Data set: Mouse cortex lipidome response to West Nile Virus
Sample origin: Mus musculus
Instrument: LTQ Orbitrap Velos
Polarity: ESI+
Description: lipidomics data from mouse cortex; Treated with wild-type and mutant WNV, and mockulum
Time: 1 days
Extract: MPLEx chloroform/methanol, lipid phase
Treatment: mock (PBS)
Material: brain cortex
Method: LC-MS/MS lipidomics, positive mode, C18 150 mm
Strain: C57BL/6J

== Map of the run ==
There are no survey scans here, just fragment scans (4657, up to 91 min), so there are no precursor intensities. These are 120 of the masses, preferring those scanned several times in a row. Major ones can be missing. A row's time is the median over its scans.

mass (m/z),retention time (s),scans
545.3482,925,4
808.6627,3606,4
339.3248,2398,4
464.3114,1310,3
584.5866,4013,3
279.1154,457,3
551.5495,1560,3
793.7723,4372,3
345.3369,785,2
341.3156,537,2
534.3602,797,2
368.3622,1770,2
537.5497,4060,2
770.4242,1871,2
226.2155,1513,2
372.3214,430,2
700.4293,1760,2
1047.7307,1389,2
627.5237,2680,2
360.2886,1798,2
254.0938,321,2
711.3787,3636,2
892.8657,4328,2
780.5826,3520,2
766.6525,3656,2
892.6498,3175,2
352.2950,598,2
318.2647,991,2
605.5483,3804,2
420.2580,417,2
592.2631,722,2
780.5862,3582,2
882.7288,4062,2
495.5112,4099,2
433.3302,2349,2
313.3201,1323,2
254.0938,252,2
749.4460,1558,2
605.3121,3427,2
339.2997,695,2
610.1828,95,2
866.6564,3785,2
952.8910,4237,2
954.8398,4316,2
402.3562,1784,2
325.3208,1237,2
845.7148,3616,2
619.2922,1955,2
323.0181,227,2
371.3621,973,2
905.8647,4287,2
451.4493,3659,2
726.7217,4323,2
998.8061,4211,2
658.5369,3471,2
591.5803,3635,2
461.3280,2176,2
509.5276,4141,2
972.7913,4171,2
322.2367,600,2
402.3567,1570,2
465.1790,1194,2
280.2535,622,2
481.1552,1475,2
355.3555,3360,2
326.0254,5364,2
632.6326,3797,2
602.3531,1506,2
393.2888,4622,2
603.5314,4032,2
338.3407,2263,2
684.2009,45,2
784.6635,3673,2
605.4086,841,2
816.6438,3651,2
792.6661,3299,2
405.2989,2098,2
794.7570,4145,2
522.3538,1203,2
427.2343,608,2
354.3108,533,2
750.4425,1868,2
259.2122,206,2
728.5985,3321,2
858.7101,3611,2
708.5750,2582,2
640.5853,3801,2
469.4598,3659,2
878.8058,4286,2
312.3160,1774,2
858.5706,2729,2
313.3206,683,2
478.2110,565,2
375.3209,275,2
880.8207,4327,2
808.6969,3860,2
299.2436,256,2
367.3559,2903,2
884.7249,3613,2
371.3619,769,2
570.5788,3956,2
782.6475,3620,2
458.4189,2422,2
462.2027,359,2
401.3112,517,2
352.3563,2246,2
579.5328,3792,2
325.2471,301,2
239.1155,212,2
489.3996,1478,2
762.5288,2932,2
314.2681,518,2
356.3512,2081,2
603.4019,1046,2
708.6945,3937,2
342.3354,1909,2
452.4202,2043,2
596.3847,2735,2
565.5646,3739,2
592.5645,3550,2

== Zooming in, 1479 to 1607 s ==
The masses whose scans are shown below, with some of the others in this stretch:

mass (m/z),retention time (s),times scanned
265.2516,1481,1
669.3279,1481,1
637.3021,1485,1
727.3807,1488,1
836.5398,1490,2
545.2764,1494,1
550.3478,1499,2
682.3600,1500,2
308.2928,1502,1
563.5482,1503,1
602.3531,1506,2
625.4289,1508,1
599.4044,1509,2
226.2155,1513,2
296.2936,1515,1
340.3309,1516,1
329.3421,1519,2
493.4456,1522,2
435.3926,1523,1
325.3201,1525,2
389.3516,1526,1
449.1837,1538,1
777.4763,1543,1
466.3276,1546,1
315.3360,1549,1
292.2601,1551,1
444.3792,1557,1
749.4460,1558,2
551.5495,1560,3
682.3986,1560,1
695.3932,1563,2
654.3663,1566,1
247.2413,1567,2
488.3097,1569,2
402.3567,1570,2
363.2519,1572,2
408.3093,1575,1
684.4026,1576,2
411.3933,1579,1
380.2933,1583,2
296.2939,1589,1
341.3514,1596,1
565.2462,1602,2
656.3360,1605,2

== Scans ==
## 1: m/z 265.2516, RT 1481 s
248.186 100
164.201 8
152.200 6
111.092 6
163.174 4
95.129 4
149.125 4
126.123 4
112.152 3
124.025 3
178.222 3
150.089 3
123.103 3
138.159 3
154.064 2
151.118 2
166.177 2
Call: The ion is C18H33O+. A better scan would help confirm this. Some main peaks are unassigned, so the spectrum may be mixed.

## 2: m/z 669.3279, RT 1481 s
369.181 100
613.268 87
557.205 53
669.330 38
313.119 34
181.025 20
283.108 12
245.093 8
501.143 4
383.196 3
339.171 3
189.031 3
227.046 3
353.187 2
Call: Neutral losses: C4H8 to 613.268. Formula candidates: C41H46N2NaO5+, score 0.28. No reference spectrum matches.

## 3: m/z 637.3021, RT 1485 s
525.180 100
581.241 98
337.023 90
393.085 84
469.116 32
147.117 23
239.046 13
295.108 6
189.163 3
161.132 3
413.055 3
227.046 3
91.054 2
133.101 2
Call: Best ion formula, uncertain: C33H51O8P2+.
Candidates for C33H50O8P2 [M+H]+, with the chance of each: CC(C)(C)c1ccc(OP2(=O)OCC3(CO2)COP(=O)(Oc2ccc(C(C)(C)C)cc2C(C)(C)C)OC3)c(C(C)(C)C)c1: 0.28 | none of these: 0.72
Fragment ions: 581.241 C29H43O8P2+ (loss of C4H8) | 525.180 C25H35O8P2+ | 469.116 C21H27O8P2+ | 393.085 C15H23O8P2+ | 337.023 C11H15O8P2+ | 295.108 C15H20O4P+ | 239.046 C11H12O4P+ | 147.117 C11H15+

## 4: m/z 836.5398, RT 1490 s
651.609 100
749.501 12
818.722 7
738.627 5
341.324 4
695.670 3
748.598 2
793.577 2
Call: A weak lead: PS 40:6, C46H78NO10P, [M+H]+. A better scan would help confirm this.
Fragment ions: 749.501 C42H72NO8P+• | 651.609 C45H79O2+

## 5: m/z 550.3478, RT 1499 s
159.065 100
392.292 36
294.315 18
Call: [M+H]+ of C27H52NO8P; a weak lead is CCCCCCCCCCCCC=COCC(COP(=O)(O)OCCNC(=O)CCCCC)OC(C)=O or something close to it. Class: Glycerophospholipids.
Fragment ions: 392.292 C20H43NO4P+ | 294.315 C20H40N+ | 159.065 C7H11O4+

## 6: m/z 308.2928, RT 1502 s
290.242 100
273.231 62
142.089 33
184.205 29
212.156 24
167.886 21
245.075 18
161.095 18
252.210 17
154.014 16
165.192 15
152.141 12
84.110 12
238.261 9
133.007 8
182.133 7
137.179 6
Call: Best ion formula, uncertain: C20H38NO+. A better scan would help confirm this. Some main peaks are unassigned, so the spectrum may be mixed.

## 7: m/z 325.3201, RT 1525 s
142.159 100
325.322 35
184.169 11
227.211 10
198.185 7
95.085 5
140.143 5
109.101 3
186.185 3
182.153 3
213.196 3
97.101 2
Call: The ion is C20H41N2O+.
Fragment ions: 325.322 precursor | 227.211 C13H27N2O+ (loss of C7H14) | 198.185 C12H24NO+ | 184.169 C11H22NO+ | 142.159 C9H20N+ | 140.143 C9H18N+ | 95.085 C7H11+

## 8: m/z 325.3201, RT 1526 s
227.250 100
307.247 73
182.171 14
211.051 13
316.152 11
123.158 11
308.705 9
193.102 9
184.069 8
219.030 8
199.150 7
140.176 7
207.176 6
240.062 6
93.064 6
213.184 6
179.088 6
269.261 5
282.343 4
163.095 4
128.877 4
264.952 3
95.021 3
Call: The ion is C20H41N2O+. A better scan would help confirm this.

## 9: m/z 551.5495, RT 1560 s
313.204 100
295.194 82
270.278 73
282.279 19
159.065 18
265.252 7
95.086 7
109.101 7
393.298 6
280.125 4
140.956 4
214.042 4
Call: Best ion formula, uncertain: C35H71N2O2+. A better scan would help confirm this.

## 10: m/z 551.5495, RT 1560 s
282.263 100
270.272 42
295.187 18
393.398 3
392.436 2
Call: Best ion formula, uncertain: C35H71N2O2+. A better scan would help confirm this. Some main peaks are unassigned, so the spectrum may be mixed.

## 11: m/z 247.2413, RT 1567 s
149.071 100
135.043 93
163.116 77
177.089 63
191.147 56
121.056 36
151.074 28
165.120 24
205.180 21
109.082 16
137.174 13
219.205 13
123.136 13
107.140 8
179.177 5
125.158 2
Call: The ion is C18H31+. A better scan would help confirm this. Some main peaks are unassigned, so the spectrum may be mixed.

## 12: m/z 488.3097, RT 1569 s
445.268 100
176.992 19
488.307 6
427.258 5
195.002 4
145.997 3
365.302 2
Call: Likely the lipid LPE O-18:1 (C23H48NO6P, [M+Na]+).
Fragment ions: 488.307 precursor | 445.268 C21H43NaO6P+ (loss of C2H5N) | 427.258 C21H41NaO5P+ (loss of C2H7NO) | 176.992 C3H7NaO5P+

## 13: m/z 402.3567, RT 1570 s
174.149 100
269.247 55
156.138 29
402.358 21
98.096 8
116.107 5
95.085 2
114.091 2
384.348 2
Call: Likely formula C23H47NO4 ([M+H]+, ion C23H48NO4+).
Fragment ions: 402.358 precursor | 269.247 C17H33O2+ | 174.149 C9H20NO2+ | 156.138 C9H18NO+ | 116.107 C6H14NO+ | 98.096 C6H12N+

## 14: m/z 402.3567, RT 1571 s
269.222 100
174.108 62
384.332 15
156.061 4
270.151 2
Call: The ion is C23H48NO4+. A better scan would help confirm this. Some main peaks are unassigned, so the spectrum may be mixed.

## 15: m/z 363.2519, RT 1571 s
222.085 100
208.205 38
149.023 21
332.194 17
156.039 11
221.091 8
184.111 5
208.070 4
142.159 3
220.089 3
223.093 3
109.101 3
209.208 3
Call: The ion is C22H35O4+. A better scan would help confirm this.

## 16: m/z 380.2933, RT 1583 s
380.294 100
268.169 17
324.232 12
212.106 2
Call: Likely formula C26H37NO ([M+H]+, ion C26H38NO+).
Candidates for C26H37NO [M+H]+, with the chance of each: 2-phenyl-N-(2,4,6-tritert-butylphenyl)acetamide, CC(C)(C)c1cc(C(C)(C)C)c(NC(=O)Cc2ccccc2)c(C(C)(C)C)c1: 0.22 | Cc1ccc(C(=O)Nc2c(C(C)(C)C)cc(C(C)(C)C)cc2C(C)(C)C)cc1 (in silico): 0.04 | none of these: 0.74
Fragment ions: 380.294 precursor | 324.232 C22H30NO+ (loss of C4H8) | 268.169 C18H22NO+ | 212.106 C14H14NO+

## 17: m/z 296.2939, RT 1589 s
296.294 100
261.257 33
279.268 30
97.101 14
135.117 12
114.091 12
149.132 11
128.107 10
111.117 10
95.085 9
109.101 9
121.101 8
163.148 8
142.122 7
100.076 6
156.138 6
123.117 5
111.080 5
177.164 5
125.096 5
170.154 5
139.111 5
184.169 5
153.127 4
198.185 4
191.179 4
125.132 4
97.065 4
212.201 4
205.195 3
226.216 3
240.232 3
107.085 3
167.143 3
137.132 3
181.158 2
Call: The ion is C19H38NO+.
Fragment ions: 296.294 precursor | 279.268 C19H35O+ (loss of NH3) | 261.257 C19H33+ (loss of H2O + NH3) | 240.232 C15H30NO+ (loss of C4H8) | 226.216 C14H28NO+ (loss of C5H10) | 212.201 C13H26NO+ (loss of C6H12) | 198.185 C12H24NO+ (loss of C7H14) | 184.169 C11H22NO+ | 181.158 C12H21O+ | 170.154 C10H20NO+ | 167.143 C11H19O+ | 156.138 C9H18NO+ | 153.127 C10H17O+ | 149.132 C11H17+ | 142.122 C8H16NO+ | 139.111 C9H15O+ | 137.132 C10H17+ | 135.117 C10H15+ | 128.107 C7H14NO+ | 125.132 C9H17+ | 125.096 C8H13O+ | 123.117 C9H15+ | 121.101 C9H13+ | 114.091 C6H12NO+ | 111.117 C8H15+ | 111.080 C7H11O+ | 109.101 C8H13+ | 107.085 C8H11+ | 100.076 C5H10NO+ | 97.101 C7H13+ | 97.065 C6H9O+ | 95.085 C7H11+

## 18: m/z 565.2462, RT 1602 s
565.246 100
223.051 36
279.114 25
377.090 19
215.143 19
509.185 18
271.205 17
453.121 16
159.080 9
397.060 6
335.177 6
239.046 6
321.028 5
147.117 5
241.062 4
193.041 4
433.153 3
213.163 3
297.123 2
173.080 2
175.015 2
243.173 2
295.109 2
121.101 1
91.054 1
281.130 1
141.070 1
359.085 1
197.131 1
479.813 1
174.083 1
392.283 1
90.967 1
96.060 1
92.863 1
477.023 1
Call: Best ion formula, uncertain: C29H43O7P2+.
Fragment ions: 565.246 precursor | 509.185 C25H35O7P2+ (loss of C4H8) | 453.121 C21H27O7P2+ | 433.153 C19H31O7P2+ | 397.060 C17H19O7P2+ | 377.090 C15H23O7P2+ | 335.177 C19H28O3P+ | 321.028 C11H15O7P2+ | 295.109 C15H20O4P+ | 279.114 C15H20O3P+ | 271.205 C19H27O+ | 243.173 C17H23O+ | 241.062 C11H14O4P+ | 239.046 C11H12O4P+ | 223.051 C11H12O3P+ | 215.143 C15H19O+ | 213.163 C16H21+ | 175.015 C6H8O4P+ | 173.080 C8H13O4+ | 159.080 C11H11O+ | 147.117 C11H15+

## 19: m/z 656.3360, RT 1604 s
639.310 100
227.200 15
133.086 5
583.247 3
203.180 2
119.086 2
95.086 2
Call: Neutral losses: NH3 to 639.310. Formula candidates: C38H49F3NO3S+, score 0.10. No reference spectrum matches.

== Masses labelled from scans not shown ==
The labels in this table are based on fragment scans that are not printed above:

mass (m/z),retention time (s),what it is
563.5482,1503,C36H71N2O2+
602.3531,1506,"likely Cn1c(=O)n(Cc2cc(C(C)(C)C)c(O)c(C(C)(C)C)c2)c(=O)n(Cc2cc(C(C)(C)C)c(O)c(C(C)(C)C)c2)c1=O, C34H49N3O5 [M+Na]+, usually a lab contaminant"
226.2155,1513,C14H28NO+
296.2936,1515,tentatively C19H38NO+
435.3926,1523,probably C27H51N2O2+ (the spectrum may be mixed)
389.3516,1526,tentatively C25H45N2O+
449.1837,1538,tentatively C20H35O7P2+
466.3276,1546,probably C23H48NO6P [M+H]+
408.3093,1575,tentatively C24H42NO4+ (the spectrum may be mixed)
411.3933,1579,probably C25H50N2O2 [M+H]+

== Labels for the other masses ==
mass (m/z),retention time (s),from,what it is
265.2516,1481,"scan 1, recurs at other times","probably C18H33O+ (the spectrum may be mixed) (perhaps background, or a peak's tail)"
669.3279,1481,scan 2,not assigned
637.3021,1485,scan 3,tentatively C33H51O8P2+
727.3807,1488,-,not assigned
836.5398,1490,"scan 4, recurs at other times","tentatively PS 40:6, C46H78NO10P [M+H]+ (perhaps background, or a peak's tail)"
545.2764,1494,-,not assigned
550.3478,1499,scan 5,"tentatively CCCCCCCCCCCCC=COCC(COP(=O)(O)OCCNC(=O)CCCCC)OC(C)=O or an isomer, C27H52NO8P [M+H]+"
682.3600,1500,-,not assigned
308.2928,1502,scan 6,tentatively C20H38NO+ (the spectrum may be mixed)
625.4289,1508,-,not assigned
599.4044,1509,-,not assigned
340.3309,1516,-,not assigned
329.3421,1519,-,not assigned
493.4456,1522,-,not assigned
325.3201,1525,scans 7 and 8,C20H41N2O+
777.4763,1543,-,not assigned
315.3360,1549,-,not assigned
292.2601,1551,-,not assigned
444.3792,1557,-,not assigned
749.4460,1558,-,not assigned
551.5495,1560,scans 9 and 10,tentatively C35H71N2O2+
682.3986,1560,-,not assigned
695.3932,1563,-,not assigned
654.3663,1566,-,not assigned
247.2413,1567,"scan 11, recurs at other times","probably C18H31+ (the spectrum may be mixed) (perhaps background, or a peak's tail)"
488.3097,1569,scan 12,"likely LPE O-18:1, C23H48NO6P [M+Na]+"
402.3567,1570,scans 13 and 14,probably C23H47NO4 [M+H]+
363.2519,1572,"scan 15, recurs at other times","probably C22H35O4+ (perhaps background, or a peak's tail)"
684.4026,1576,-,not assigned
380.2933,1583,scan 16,probably C26H37NO [M+H]+
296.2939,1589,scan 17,C19H38NO+
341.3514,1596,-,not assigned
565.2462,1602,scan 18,tentatively C29H43O7P2+
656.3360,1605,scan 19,not assigned